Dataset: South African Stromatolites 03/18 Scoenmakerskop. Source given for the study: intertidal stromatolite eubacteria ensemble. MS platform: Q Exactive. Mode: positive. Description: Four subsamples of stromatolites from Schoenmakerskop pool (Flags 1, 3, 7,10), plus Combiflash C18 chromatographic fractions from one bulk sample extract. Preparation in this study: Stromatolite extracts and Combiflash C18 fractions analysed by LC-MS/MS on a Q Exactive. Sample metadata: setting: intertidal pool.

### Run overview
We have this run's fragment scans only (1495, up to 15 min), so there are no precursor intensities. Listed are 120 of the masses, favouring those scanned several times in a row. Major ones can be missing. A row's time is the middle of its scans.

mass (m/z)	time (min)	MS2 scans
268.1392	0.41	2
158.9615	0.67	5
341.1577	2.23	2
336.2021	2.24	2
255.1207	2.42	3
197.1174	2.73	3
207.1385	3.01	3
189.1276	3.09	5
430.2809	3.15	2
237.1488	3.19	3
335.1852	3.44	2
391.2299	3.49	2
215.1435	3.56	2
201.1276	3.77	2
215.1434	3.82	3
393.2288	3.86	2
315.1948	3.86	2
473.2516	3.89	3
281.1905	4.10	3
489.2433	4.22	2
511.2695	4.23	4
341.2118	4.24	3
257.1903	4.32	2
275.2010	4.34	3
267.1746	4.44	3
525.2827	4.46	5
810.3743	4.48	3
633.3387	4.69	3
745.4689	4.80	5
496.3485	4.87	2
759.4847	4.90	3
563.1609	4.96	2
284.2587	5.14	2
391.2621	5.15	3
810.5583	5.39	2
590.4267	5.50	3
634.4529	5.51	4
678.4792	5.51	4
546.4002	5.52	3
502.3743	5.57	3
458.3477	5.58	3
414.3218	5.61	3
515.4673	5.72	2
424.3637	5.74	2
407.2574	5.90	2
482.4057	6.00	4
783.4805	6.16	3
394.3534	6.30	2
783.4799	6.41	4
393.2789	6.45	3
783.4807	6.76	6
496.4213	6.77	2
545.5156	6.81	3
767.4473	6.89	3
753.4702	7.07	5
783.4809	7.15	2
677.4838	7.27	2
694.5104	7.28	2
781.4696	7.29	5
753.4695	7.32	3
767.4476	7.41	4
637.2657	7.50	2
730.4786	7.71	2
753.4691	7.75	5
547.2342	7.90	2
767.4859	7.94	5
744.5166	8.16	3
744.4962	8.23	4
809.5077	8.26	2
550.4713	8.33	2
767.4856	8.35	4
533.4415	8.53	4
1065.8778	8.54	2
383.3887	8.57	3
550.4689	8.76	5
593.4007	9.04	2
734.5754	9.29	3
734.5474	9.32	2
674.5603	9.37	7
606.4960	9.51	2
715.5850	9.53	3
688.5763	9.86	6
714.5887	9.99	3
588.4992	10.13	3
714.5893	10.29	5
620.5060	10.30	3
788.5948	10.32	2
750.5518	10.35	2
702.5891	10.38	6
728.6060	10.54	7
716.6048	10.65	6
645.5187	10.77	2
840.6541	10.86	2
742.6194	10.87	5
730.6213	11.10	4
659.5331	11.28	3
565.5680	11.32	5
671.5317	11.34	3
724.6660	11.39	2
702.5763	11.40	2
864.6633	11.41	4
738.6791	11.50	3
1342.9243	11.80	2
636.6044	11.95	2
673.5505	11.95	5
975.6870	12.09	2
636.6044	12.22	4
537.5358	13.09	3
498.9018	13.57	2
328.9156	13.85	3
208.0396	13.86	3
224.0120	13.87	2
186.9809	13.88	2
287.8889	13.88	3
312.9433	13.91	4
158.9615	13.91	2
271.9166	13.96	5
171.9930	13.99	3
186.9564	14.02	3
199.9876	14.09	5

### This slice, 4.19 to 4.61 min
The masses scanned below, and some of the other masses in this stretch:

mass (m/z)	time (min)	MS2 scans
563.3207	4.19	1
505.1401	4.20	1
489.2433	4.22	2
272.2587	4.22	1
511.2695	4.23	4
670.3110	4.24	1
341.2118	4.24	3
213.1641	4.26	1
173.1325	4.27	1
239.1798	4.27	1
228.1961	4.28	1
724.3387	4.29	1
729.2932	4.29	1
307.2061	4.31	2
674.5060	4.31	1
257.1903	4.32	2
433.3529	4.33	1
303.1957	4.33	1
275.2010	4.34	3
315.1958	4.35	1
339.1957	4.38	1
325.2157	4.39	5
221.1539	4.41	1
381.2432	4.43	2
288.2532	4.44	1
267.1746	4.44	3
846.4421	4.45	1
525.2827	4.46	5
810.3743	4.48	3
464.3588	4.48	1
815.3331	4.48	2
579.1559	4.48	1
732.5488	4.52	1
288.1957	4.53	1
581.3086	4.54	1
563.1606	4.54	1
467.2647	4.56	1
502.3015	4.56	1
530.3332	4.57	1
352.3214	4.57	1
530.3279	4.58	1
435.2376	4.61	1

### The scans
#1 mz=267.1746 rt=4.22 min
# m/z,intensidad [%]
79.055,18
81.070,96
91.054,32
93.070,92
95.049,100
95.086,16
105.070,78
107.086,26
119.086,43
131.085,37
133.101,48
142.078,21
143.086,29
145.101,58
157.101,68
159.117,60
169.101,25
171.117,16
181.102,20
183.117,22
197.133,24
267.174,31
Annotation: Ion formula C19H23O+; adduct and structure open. Confidence 1.00. Likely class: Steroids and steroid derivatives.
Assigned peaks:
  m/z 267.174 C19H23O+ precursor
  m/z 197.133 C15H17+ (C4H6O lost)
  m/z 183.117 C14H15+ (C5H8O lost)
  m/z 181.102 C14H13+ (C5H10O lost)
  m/z 171.117 C13H15+ (C6H8O lost)
  m/z 169.101 C13H13+ (C6H10O lost)
  m/z 159.117 C12H15+
  m/z 157.101 C12H13+
  m/z 145.101 C11H13+
  m/z 143.086 C11H11+
  m/z 142.078 C11H10+•
  m/z 133.101 C10H13+
  m/z 131.085 C10H11+
  m/z 119.086 C9H11+
  m/z 107.086 C8H11+
  m/z 105.070 C8H9+
  m/z 95.086 C7H11+
  m/z 95.049 C6H7O+
  m/z 93.070 C7H9+
  m/z 91.054 C7H7+
  m/z 81.070 C6H9+
  m/z 79.055 C6H7+

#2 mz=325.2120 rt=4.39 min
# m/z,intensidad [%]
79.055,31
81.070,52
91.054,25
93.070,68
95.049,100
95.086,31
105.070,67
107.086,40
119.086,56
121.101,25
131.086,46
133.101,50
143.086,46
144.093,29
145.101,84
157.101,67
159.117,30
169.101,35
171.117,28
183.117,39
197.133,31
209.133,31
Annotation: Small ions: 171.117 C13H15+, 159.117 C12H15+, 145.101 C11H13+, 143.086 C11H11+, 133.101 C10H13+, 131.086 C10H11+, 121.101 C9H13+, 119.086 C9H11+, 107.086 C8H11+, 105.070 C8H9+, 95.086 C7H11+, 95.049 C6H7O+, 93.070 C7H9+, 91.054 C7H7+, 81.070 C6H9+, 79.055 C6H7+. Commonly read as 91.054 (benzyl or tropylium), though other structures fit. No confident formula. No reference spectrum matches.

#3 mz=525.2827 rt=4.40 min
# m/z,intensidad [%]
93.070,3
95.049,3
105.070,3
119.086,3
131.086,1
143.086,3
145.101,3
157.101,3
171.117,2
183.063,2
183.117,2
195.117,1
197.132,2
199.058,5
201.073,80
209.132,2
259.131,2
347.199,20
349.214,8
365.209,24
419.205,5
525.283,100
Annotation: C29H42NaO7+; most likely C29H42O7 as [M+Na]+. No structure assigned. Confidence 0.98.
Assigned peaks:
  m/z 525.283 C29H42NaO7+ precursor
  m/z 419.205 C21H32NaO7+
  m/z 365.209 C22H30NaO3+
  m/z 349.214 C22H30NaO2+
  m/z 347.199 C22H28NaO2+
  m/z 201.073 C7H14NaO5+
  m/z 199.058 C7H12NaO5+
  m/z 145.101 C11H13+
  m/z 119.086 C9H11+
  m/z 95.049 C6H7O+

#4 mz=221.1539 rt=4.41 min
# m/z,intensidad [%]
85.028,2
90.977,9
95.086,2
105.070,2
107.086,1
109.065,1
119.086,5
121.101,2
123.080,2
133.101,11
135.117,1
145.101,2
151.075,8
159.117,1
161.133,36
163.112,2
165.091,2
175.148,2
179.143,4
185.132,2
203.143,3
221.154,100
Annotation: Ion formula C14H21O2+; adduct and structure open. Confidence 1.00.
Assigned peaks:
  m/z 221.154 C14H21O2+ precursor
  m/z 203.143 C14H19O+ (H2O lost)
  m/z 185.132 C14H17+ (2 H2O lost)
  m/z 179.143 C12H19O+ (C2H2O lost)
  m/z 175.148 C13H19+ (CH2O2 lost)
  m/z 165.091 C10H13O2+ (C4H8 lost)
  m/z 163.112 C11H15O+ (C3H6O lost)
  m/z 161.133 C12H17+ (C2H4O2 lost)
  m/z 151.075 C9H11O2+ (C5H10 lost)
  m/z 145.101 C11H13+ (C3H8O2 lost)
  m/z 135.117 C10H15+ (C4H6O2 lost)
  m/z 133.101 C10H13+ (C4H8O2 lost)
  m/z 123.080 C8H11O+ (C6H10O lost)
  m/z 121.101 C9H13+
  m/z 119.086 C9H11+
  m/z 109.065 C7H9O+
  m/z 105.070 C8H9+
  m/z 95.086 C7H11+
  m/z 85.028 C4H5O2+

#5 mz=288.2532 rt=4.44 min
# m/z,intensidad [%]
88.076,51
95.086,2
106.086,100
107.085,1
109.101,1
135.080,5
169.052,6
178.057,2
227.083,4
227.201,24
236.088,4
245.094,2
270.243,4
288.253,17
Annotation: [M+H]+ of C16H33NO3: Lauryl diethanolamide, CCCCCCCCCCCC(=O)N(CCO)CCO, or an isomer much like it. Confidence 0.98. Likely class: Fatty Acyls.
Assigned peaks:
  m/z 288.253 C16H34NO3+ precursor
  m/z 227.201 C14H27O2+ (C2H7NO lost)
  m/z 135.080 C9H11O+
  m/z 106.086 C4H12NO2+
  m/z 88.076 C4H10NO+
Possible structures for C16H33NO3 [M+H]+ (probability):
  Lauryl diethanolamide, CCCCCCCCCCCC(=O)N(CCO)CCO, p=0.16
  none of these, p=0.84

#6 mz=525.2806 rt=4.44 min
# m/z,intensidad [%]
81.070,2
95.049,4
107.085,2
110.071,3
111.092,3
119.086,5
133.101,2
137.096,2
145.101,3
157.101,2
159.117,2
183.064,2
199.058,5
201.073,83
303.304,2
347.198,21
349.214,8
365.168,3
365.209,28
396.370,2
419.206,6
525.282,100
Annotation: C29H42NaO7+; most likely C29H42O7 as [M+Na]+. No structure assigned. Confidence 0.98.
Assigned peaks:
  m/z 525.282 C29H42NaO7+ precursor
  m/z 365.209 C22H30NaO3+
  m/z 349.214 C22H30NaO2+
  m/z 347.198 C22H28NaO2+
  m/z 201.073 C7H14NaO5+
  m/z 199.058 C7H12NaO5+
  m/z 119.086 C9H11+
  m/z 95.049 C6H7O+

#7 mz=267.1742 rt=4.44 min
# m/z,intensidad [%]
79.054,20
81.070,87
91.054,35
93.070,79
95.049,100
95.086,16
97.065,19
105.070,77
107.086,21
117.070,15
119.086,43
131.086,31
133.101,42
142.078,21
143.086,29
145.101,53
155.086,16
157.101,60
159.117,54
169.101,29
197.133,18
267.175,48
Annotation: Ion formula C19H23O+; adduct and structure open. Confidence 1.00. Likely class: Steroids and steroid derivatives.
Assigned peaks:
  m/z 267.175 C19H23O+ precursor
  m/z 197.133 C15H17+ (C4H6O lost)
  m/z 169.101 C13H13+ (C6H10O lost)
  m/z 159.117 C12H15+
  m/z 157.101 C12H13+
  m/z 155.086 C12H11+
  m/z 145.101 C11H13+
  m/z 143.086 C11H11+
  m/z 142.078 C11H10+•
  m/z 133.101 C10H13+
  m/z 131.086 C10H11+
  m/z 119.086 C9H11+
  m/z 117.070 C9H9+
  m/z 107.086 C8H11+
  m/z 105.070 C8H9+
  m/z 97.065 C6H9O+
  m/z 95.086 C7H11+
  m/z 95.049 C6H7O+
  m/z 93.070 C7H9+
  m/z 91.054 C7H7+
  m/z 81.070 C6H9+
  m/z 79.054 C6H7+

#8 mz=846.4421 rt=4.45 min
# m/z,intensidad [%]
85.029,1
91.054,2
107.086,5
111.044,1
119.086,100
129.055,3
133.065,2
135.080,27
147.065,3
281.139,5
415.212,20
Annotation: Small ions: 135.080 C9H11O+, 119.086 C9H11+. No confident formula. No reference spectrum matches.

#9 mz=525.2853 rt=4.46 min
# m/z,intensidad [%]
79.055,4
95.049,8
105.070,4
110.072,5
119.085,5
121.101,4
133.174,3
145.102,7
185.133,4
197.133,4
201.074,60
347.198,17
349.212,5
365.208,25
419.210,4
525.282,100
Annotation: C29H42NaO7+; most likely C29H42O7 as [M+Na]+. No structure assigned. Confidence 0.97.
Assigned peaks:
  m/z 525.282 C29H42NaO7+ precursor
  m/z 365.208 C22H30NaO3+
  m/z 347.198 C22H28NaO2+
  m/z 201.074 C7H14NaO5+
  m/z 197.133 C15H17+
  m/z 185.133 C14H17+
  m/z 145.102 C11H13+
  m/z 121.101 C9H13+
  m/z 119.085 C9H11+
  m/z 105.070 C8H9+
  m/z 95.049 C6H7O+
  m/z 79.055 C6H7+

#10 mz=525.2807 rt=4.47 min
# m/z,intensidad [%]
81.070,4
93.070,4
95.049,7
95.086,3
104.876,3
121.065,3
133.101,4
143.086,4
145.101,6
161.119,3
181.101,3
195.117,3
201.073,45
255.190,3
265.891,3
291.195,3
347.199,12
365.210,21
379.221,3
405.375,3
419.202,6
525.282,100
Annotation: C29H42NaO7+; most likely C29H42O7 as [M+Na]+. No structure assigned. Confidence 0.95.
Assigned peaks:
  m/z 525.282 C29H42NaO7+ precursor
  m/z 365.210 C22H30NaO3+
  m/z 347.199 C22H28NaO2+
  m/z 291.195 C18H27O3+
  m/z 201.073 C7H14NaO5+
  m/z 195.117 C15H15+
  m/z 181.101 C14H13+
  m/z 145.101 C11H13+
  m/z 143.086 C11H11+
  m/z 133.101 C10H13+
  m/z 121.065 C8H9O+
  m/z 95.086 C7H11+
  m/z 95.049 C6H7O+
  m/z 93.070 C7H9+
  m/z 81.070 C6H9+

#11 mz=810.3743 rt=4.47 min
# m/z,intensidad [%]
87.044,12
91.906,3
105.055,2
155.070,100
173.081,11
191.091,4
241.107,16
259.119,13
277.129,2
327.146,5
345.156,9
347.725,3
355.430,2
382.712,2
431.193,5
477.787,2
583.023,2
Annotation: [M+NH4]+ of C36H56O19; best candidate, uncertain: CC(O)CC(=O)OC(C)CC(=O)OC(C)CC(=O)OC(C)CC(=O)OC(C)CC(=O)OC(C)CC(=O)OC(C)CC(=O)OC(C)CC(=O)OC(C)CC(=O)O. Confidence 0.62. Likely class: Carboxylic acids and derivatives.
Assigned peaks:
  m/z 431.193 C20H31O10+
  m/z 345.156 C16H25O8+
  m/z 259.119 C12H19O6+
  m/z 241.107 C12H17O5+
  m/z 173.081 C8H13O4+
  m/z 155.070 C8H11O3+
  m/z 87.044 C4H7O2+
Possible structures for C36H56O19 [M+NH4]+ (probability):
  CC(O)CC(=O)OC(C)CC(=O)OC(C)CC(=O)OC(C)CC(=O)OC(C)CC(=O)OC(C)CC(=O)OC(C)CC(=O)OC(C)CC(=O)OC(C)CC(=O)O, p=0.62
  none of these, p=0.38

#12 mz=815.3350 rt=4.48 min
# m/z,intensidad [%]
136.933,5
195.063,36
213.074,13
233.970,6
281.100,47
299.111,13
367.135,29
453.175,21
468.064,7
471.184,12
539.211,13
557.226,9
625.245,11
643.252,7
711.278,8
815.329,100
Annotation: Likely CC(O)CC(=O)OC(C)CC(=O)OC(C)CC(=O)OC(C)CC(=O)OC(C)CC(=O)OC(C)CC(=O)OC(C)CC(=O)OC(C)CC(=O)OC(C)CC(=O)O (C36H56O19, [M+Na]+). Confidence 0.78. Likely class: Carboxylic acids and derivatives.
Assigned peaks:
  m/z 815.329 C36H56NaO19+ precursor
  m/z 625.245 C28H42NaO14+
  m/z 557.226 C26H37O13+
  m/z 471.184 C20H32NaO11+
  m/z 299.111 C12H20NaO7+
  m/z 281.100 C12H18NaO6+
  m/z 213.074 C8H14NaO5+
  m/z 195.063 C8H12NaO4+
Possible structures for C36H56O19 [M+Na]+ (probability):
  CC(O)CC(=O)OC(C)CC(=O)OC(C)CC(=O)OC(C)CC(=O)OC(C)CC(=O)OC(C)CC(=O)OC(C)CC(=O)OC(C)CC(=O)OC(C)CC(=O)O, p=0.78
  none of these, p=0.22

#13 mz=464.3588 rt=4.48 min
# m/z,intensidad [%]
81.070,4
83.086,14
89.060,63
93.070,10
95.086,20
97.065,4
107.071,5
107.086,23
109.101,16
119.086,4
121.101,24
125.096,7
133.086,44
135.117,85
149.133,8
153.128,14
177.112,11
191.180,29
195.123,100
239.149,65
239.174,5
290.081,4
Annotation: C24H50NO7+; most likely C24H46O7 as [M+NH4]+. No structure assigned. A better scan would help confirm this. Confidence 0.80.
Assigned peaks:
  m/z 239.149 C10H23O6+
  m/z 195.123 C8H19O5+
  m/z 191.180 C14H23+
  m/z 153.128 C10H17O+
  m/z 149.133 C11H17+
  m/z 135.117 C10H15+
  m/z 125.096 C8H13O+
  m/z 121.101 C9H13+
  m/z 119.086 C9H11+
  m/z 109.101 C8H13+
  m/z 107.086 C8H11+
  m/z 107.071 C4H11O3+
  m/z 97.065 C6H9O+
  m/z 95.086 C7H11+
  m/z 93.070 C7H9+
  m/z 83.086 C6H11+

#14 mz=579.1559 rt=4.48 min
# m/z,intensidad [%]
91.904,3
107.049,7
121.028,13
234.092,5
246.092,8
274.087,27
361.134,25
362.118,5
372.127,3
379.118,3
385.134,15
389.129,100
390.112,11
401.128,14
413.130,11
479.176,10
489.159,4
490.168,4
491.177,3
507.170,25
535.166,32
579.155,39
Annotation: Ion formula probably C36H23N2O6+. Confidence 0.83.
Assigned peaks:
  m/z 579.155 C36H23N2O6+ precursor
  m/z 535.166 C35H23N2O4+ (CO2 lost)
  m/z 507.170 C34H23N2O3+ (C2O3 lost)
  m/z 479.176 C33H23N2O2+ (C3O4 lost)
  m/z 413.130 C28H17N2O2+
  m/z 401.128 C27H17N2O2+
  m/z 390.112 C26H16NO3+
  m/z 389.129 C26H17N2O2+
  m/z 385.134 C27H17N2O+
  m/z 362.118 C25H16NO2+
  m/z 361.134 C25H17N2O+
  m/z 274.087 C18H12NO2+
  m/z 246.092 C17H12NO+
  m/z 234.092 C16H12NO+
  m/z 121.028 C7H5O2+
  m/z 107.049 C7H7O+

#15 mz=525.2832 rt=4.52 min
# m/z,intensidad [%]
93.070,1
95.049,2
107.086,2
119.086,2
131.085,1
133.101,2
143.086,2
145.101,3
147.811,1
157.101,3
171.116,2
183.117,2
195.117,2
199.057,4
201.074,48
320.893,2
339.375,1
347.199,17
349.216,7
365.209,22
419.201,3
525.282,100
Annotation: C29H42NaO7+; most likely C29H42O7 as [M+Na]+. No structure assigned. Confidence 0.99.
Assigned peaks:
  m/z 525.282 C29H42NaO7+ precursor
  m/z 365.209 C22H30NaO3+
  m/z 349.216 C24H29O2+
  m/z 347.199 C22H28NaO2+
  m/z 201.074 C7H14NaO5+
  m/z 199.057 C7H12NaO5+
  m/z 157.101 C12H13+
  m/z 145.101 C11H13+
  m/z 143.086 C11H11+
  m/z 133.101 C10H13+
  m/z 119.086 C9H11+

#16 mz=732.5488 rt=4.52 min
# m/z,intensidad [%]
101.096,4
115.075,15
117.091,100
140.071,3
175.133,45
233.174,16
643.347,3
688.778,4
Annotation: Likely PPG (12), CC(O)COC(C)COC(C)COC(C)COC(C)COC(C)COC(C)COC(C)COC(C)COC(C)COC(C)COC(C)CO (C36H74O13, [M+NH4]+). Confidence 0.88. Likely class: Organooxygen compounds.
Assigned peaks:
  m/z 175.133 C9H19O3+
  m/z 117.091 C6H13O2+
  m/z 115.075 C6H11O2+
Possible structures for C36H74O13 [M+NH4]+ (probability):
  PPG (12), CC(O)COC(C)COC(C)COC(C)COC(C)COC(C)COC(C)COC(C)COC(C)COC(C)COC(C)COC(C)CO, p=0.88
  none of these, p=0.12

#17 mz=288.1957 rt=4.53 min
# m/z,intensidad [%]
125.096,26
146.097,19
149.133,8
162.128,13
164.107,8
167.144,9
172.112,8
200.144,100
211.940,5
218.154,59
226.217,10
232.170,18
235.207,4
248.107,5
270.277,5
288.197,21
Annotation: Ion formula C18H26NO2+; adduct and structure open. Confidence 0.99.
Assigned peaks:
  m/z 288.197 C18H26NO2+ precursor
  m/z 232.170 C15H22NO+ (C3H4O lost)
  m/z 218.154 C14H20NO+ (C4H6O lost)
  m/z 200.144 C14H18N+ (C4H8O2 lost)
  m/z 172.112 C12H14N+
  m/z 167.144 C11H19O+
  m/z 164.107 C10H14NO+
  m/z 162.128 C11H16N+
  m/z 149.133 C11H17+
  m/z 146.097 C10H12N+
  m/z 125.096 C8H13O+

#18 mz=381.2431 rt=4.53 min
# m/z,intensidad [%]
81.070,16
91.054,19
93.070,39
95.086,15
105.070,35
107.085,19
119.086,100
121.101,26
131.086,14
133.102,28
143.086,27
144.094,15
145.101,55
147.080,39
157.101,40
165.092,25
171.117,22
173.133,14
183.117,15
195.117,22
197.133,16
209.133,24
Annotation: Ion formula probably C25H33O3+. Confidence 0.79.
Assigned peaks:
  m/z 209.133 C16H17+
  m/z 197.133 C15H17+
  m/z 195.117 C15H15+
  m/z 183.117 C14H15+
  m/z 173.133 C13H17+
  m/z 171.117 C13H15+
  m/z 165.092 C10H13O2+
  m/z 157.101 C12H13+
  m/z 147.080 C10H11O+
  m/z 145.101 C11H13+
  m/z 144.094 C11H12+•
  m/z 143.086 C11H11+
  m/z 133.102 C10H13+
  m/z 131.086 C10H11+
  m/z 121.101 C9H13+
  m/z 119.086 C9H11+
  m/z 107.085 C8H11+
  m/z 105.070 C8H9+
  m/z 95.086 C7H11+
  m/z 93.070 C7H9+
  m/z 91.054 C7H7+
  m/z 81.070 C6H9+

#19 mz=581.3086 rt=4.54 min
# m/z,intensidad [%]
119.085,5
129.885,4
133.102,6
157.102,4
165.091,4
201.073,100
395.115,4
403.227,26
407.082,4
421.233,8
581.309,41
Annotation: Ion formula probably C32H46NaO8+. Confidence 0.51.
Assigned peaks:
  m/z 581.309 C32H46NaO8+ precursor
  m/z 201.073 C7H14NaO5+
  m/z 157.102 C12H13+
  m/z 133.102 C10H13+
  m/z 119.085 C9H11+

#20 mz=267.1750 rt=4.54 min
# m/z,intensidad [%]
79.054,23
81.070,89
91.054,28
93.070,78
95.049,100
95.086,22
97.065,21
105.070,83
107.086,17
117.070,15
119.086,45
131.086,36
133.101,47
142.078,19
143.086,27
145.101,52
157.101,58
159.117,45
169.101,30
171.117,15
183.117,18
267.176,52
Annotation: Ion formula C19H23O+; adduct and structure open. Confidence 1.00. Likely class: Steroids and steroid derivatives.
Assigned peaks:
  m/z 267.176 C19H23O+ precursor
  m/z 183.117 C14H15+ (C5H8O lost)
  m/z 171.117 C13H15+ (C6H8O lost)
  m/z 169.101 C13H13+ (C6H10O lost)
  m/z 159.117 C12H15+
  m/z 157.101 C12H13+
  m/z 145.101 C11H13+
  m/z 143.086 C11H11+
  m/z 142.078 C11H10+•
  m/z 133.101 C10H13+
  m/z 131.086 C10H11+
  m/z 119.086 C9H11+
  m/z 117.070 C9H9+
  m/z 107.086 C8H11+
  m/z 105.070 C8H9+
  m/z 97.065 C6H9O+
  m/z 95.086 C7H11+
  m/z 95.049 C6H7O+
  m/z 93.070 C7H9+
  m/z 91.054 C7H7+
  m/z 81.070 C6H9+
  m/z 79.054 C6H7+

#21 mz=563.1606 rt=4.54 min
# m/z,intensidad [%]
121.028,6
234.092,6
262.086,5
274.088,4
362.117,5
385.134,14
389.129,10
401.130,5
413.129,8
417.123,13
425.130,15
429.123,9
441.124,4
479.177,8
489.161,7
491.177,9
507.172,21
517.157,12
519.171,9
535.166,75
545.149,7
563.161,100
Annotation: Ion formula probably C36H23N2O5+. Confidence 0.62.
Assigned peaks:
  m/z 563.161 C36H23N2O5+ precursor
  m/z 545.149 C36H21N2O4+ (H2O lost)
  m/z 535.166 C35H23N2O4+ (CO lost)
  m/z 519.171 C35H23N2O3+ (CO2 lost)
  m/z 517.157 C35H21N2O3+ (CH2O2 lost)
  m/z 507.172 C34H23N2O3+ (C2O2 lost)
  m/z 491.177 C34H23N2O2+ (C2O3 lost)
  m/z 489.161 C34H21N2O2+ (C2H2O3 lost)
  m/z 479.177 C33H23N2O2+ (C3O3 lost)
  m/z 441.124 C29H17N2O3+
  m/z 429.123 C28H17N2O3+
  m/z 425.130 C29H17N2O2+
  m/z 417.123 C27H17N2O3+
  m/z 413.129 C28H17N2O2+
  m/z 401.130 C27H17N2O2+
  m/z 389.129 C26H17N2O2+
  m/z 385.134 C27H17N2O+
  m/z 362.117 C25H16NO2+
  m/z 262.086 C17H12NO2+
  m/z 234.092 C16H12NO+
  m/z 121.028 C7H5O2+

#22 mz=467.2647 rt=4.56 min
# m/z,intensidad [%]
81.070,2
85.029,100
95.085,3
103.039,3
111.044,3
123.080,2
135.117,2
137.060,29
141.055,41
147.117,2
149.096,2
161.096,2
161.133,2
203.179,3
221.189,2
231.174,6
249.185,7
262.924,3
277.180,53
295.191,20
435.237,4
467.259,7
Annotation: Ion formula probably C25H39O8+. Confidence 0.60.
Assigned peaks:
  m/z 467.259 C25H39O8+ precursor
  m/z 435.237 C24H35O7+ (CH4O lost)
  m/z 295.191 C17H27O4+
  m/z 277.180 C17H25O3+
  m/z 249.185 C16H25O2+
  m/z 231.174 C16H23O+
  m/z 141.055 C7H9O3+
  m/z 137.060 C8H9O2+
  m/z 85.029 C4H5O2+

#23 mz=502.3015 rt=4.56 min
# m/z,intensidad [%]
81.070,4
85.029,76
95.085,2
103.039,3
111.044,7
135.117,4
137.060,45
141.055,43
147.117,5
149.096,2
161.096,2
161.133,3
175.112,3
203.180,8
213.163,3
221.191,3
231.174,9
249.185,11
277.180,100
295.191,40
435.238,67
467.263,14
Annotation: C25H44NO9+; most likely C25H40O9 as [M+NH4]+. No structure assigned. Confidence 0.73.
Assigned peaks:
  m/z 467.263 C25H39O8+ (H2O + NH3 lost)
  m/z 435.238 C24H35O7+
  m/z 295.191 C17H27O4+
  m/z 277.180 C17H25O3+
  m/z 249.185 C16H25O2+
  m/z 231.174 C16H23O+
  m/z 203.180 C15H23+
  m/z 147.117 C11H15+
  m/z 141.055 C7H9O3+
  m/z 137.060 C8H9O2+
  m/z 111.044 C6H7O2+
  m/z 85.029 C4H5O2+

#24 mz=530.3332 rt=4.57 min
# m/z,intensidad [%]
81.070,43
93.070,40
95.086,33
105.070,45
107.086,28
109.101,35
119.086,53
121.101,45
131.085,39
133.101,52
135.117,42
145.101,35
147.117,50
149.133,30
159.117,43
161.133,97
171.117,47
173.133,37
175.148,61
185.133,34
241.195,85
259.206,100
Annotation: C27H48NO9+; most likely C27H44O9 as [M+NH4]+. No structure assigned. Confidence 0.97.
Assigned peaks:
  m/z 259.206 C18H27O+
  m/z 241.195 C18H25+
  m/z 185.133 C14H17+
  m/z 175.148 C13H19+
  m/z 173.133 C13H17+
  m/z 171.117 C13H15+
  m/z 161.133 C12H17+
  m/z 159.117 C12H15+
  m/z 149.133 C11H17+
  m/z 147.117 C11H15+
  m/z 145.101 C11H13+
  m/z 135.117 C10H15+
  m/z 133.101 C10H13+
  m/z 131.085 C10H11+
  m/z 121.101 C9H13+
  m/z 119.086 C9H11+
  m/z 109.101 C8H13+
  m/z 107.086 C8H11+
  m/z 105.070 C8H9+
  m/z 95.086 C7H11+
  m/z 93.070 C7H9+
  m/z 81.070 C6H9+

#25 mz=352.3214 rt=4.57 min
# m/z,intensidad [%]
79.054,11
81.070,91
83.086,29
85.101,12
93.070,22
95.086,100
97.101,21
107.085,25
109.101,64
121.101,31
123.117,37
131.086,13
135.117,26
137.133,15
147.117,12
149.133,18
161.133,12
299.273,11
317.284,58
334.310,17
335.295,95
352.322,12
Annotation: Tentatively the lipid FA 22:3 (C22H38O2, [M+NH4]+). Confidence 0.54.
Assigned peaks:
  m/z 352.322 C22H42NO2+ precursor
  m/z 335.295 C22H39O2+ (NH3 lost)
  m/z 334.310 C22H40NO+ (H2O lost)
  m/z 317.284 C22H37O+ (H2O + NH3 lost)
  m/z 299.273 C22H35+ (2 H2O + NH3 lost)
  m/z 161.133 C12H17+
  m/z 149.133 C11H17+
  m/z 147.117 C11H15+
  m/z 137.133 C10H17+
  m/z 135.117 C10H15+
  m/z 131.086 C10H11+
  m/z 123.117 C9H15+
  m/z 121.101 C9H13+
  m/z 109.101 C8H13+
  m/z 107.085 C8H11+
  m/z 97.101 C7H13+
  m/z 95.086 C7H11+
  m/z 93.070 C7H9+
  m/z 85.101 C6H13+
  m/z 83.086 C6H11+
  m/z 81.070 C6H9+
  m/z 79.054 C6H7+

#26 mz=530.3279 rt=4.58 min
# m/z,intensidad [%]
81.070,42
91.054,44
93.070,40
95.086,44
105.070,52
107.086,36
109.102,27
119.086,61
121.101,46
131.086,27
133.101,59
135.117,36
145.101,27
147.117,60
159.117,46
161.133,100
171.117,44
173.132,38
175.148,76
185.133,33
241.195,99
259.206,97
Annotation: Small ions: 173.132 C13H17+, 171.117 C13H15+, 161.133 C12H17+, 159.117 C12H15+, 147.117 C11H15+, 145.101 C11H13+, 135.117 C10H15+, 133.101 C10H13+, 131.086 C10H11+, 121.101 C9H13+, 119.086 C9H11+, 109.102 C8H13+, 107.086 C8H11+, 105.070 C8H9+, 95.086 C7H11+, 93.070 C7H9+, 91.054 C7H7+, 81.070 C6H9+. Commonly read as 91.054 (benzyl or tropylium), though other structures fit. Ranked ion formulas (unconfirmed): C34H44NO4+ 0.41. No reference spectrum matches.

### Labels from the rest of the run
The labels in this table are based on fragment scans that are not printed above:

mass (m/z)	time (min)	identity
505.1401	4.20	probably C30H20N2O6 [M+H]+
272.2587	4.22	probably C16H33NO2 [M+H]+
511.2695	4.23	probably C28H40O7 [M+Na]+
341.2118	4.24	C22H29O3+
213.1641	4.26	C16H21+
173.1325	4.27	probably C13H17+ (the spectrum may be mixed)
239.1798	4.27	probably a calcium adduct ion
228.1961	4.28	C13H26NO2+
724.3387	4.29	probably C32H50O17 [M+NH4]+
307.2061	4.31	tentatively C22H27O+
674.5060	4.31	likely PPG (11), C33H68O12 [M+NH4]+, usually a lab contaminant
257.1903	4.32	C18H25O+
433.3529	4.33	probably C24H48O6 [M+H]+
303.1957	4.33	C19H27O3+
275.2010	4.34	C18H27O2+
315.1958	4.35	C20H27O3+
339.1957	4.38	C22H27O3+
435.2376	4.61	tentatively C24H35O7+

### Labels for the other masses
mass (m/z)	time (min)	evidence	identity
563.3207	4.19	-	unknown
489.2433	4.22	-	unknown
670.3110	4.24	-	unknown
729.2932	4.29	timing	probably [M+Na]+ of the molecule that gives 724.3387 (C32H50O17)
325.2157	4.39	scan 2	unknown
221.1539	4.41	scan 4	C14H21O2+
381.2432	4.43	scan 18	tentatively C25H33O3+
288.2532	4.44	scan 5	Lauryl diethanolamide or an isomer, C16H33NO3 [M+H]+, usually a lab contaminant
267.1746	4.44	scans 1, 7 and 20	C19H23O+
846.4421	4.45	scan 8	unknown
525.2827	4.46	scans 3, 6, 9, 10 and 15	probably C29H42O7 [M+Na]+
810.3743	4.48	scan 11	tentatively CC(O)CC(=O)OC(C)CC(=O)OC(C)CC(=O)OC(C)CC(=O)OC(C)CC(=O)OC(C)CC(=O)OC(C)CC(=O)OC(C)CC(=O)OC(C)CC(=O)O, C36H56O19 [M+NH4]+, usually a lab contaminant
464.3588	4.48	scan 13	probably C24H46O7 [M+NH4]+
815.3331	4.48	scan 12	likely CC(O)CC(=O)OC(C)CC(=O)OC(C)CC(=O)OC(C)CC(=O)OC(C)CC(=O)OC(C)CC(=O)OC(C)CC(=O)OC(C)CC(=O)OC(C)CC(=O)O, C36H56O19 [M+Na]+, usually a lab contaminant
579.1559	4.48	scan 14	tentatively C36H23N2O6+
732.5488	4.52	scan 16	likely PPG (12), C36H74O13 [M+NH4]+, usually a lab contaminant
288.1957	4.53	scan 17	C18H26NO2+
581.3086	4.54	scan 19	tentatively C32H46NaO8+
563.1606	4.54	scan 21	tentatively C36H23N2O5+
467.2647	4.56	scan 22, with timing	probably [M+H-H2O]+ of the molecule that gives 502.3015 (C25H40O9)
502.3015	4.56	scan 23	probably C25H40O9 [M+NH4]+
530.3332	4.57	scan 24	probably C27H44O9 [M+NH4]+
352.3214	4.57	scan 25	tentatively FA 22:3, C22H38O2 [M+NH4]+
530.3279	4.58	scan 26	unknown

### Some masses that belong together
- At 4.29 min, 2 masses probably come from one molecule, C32H50O17: 724.3387 [M+NH4]+ and 729.2932 [M+Na]+.
- At 4.56 min, 2 masses probably come from one molecule, C25H40O9: 502.3015 [M+NH4]+ and 467.2647 [M+H-H2O]+.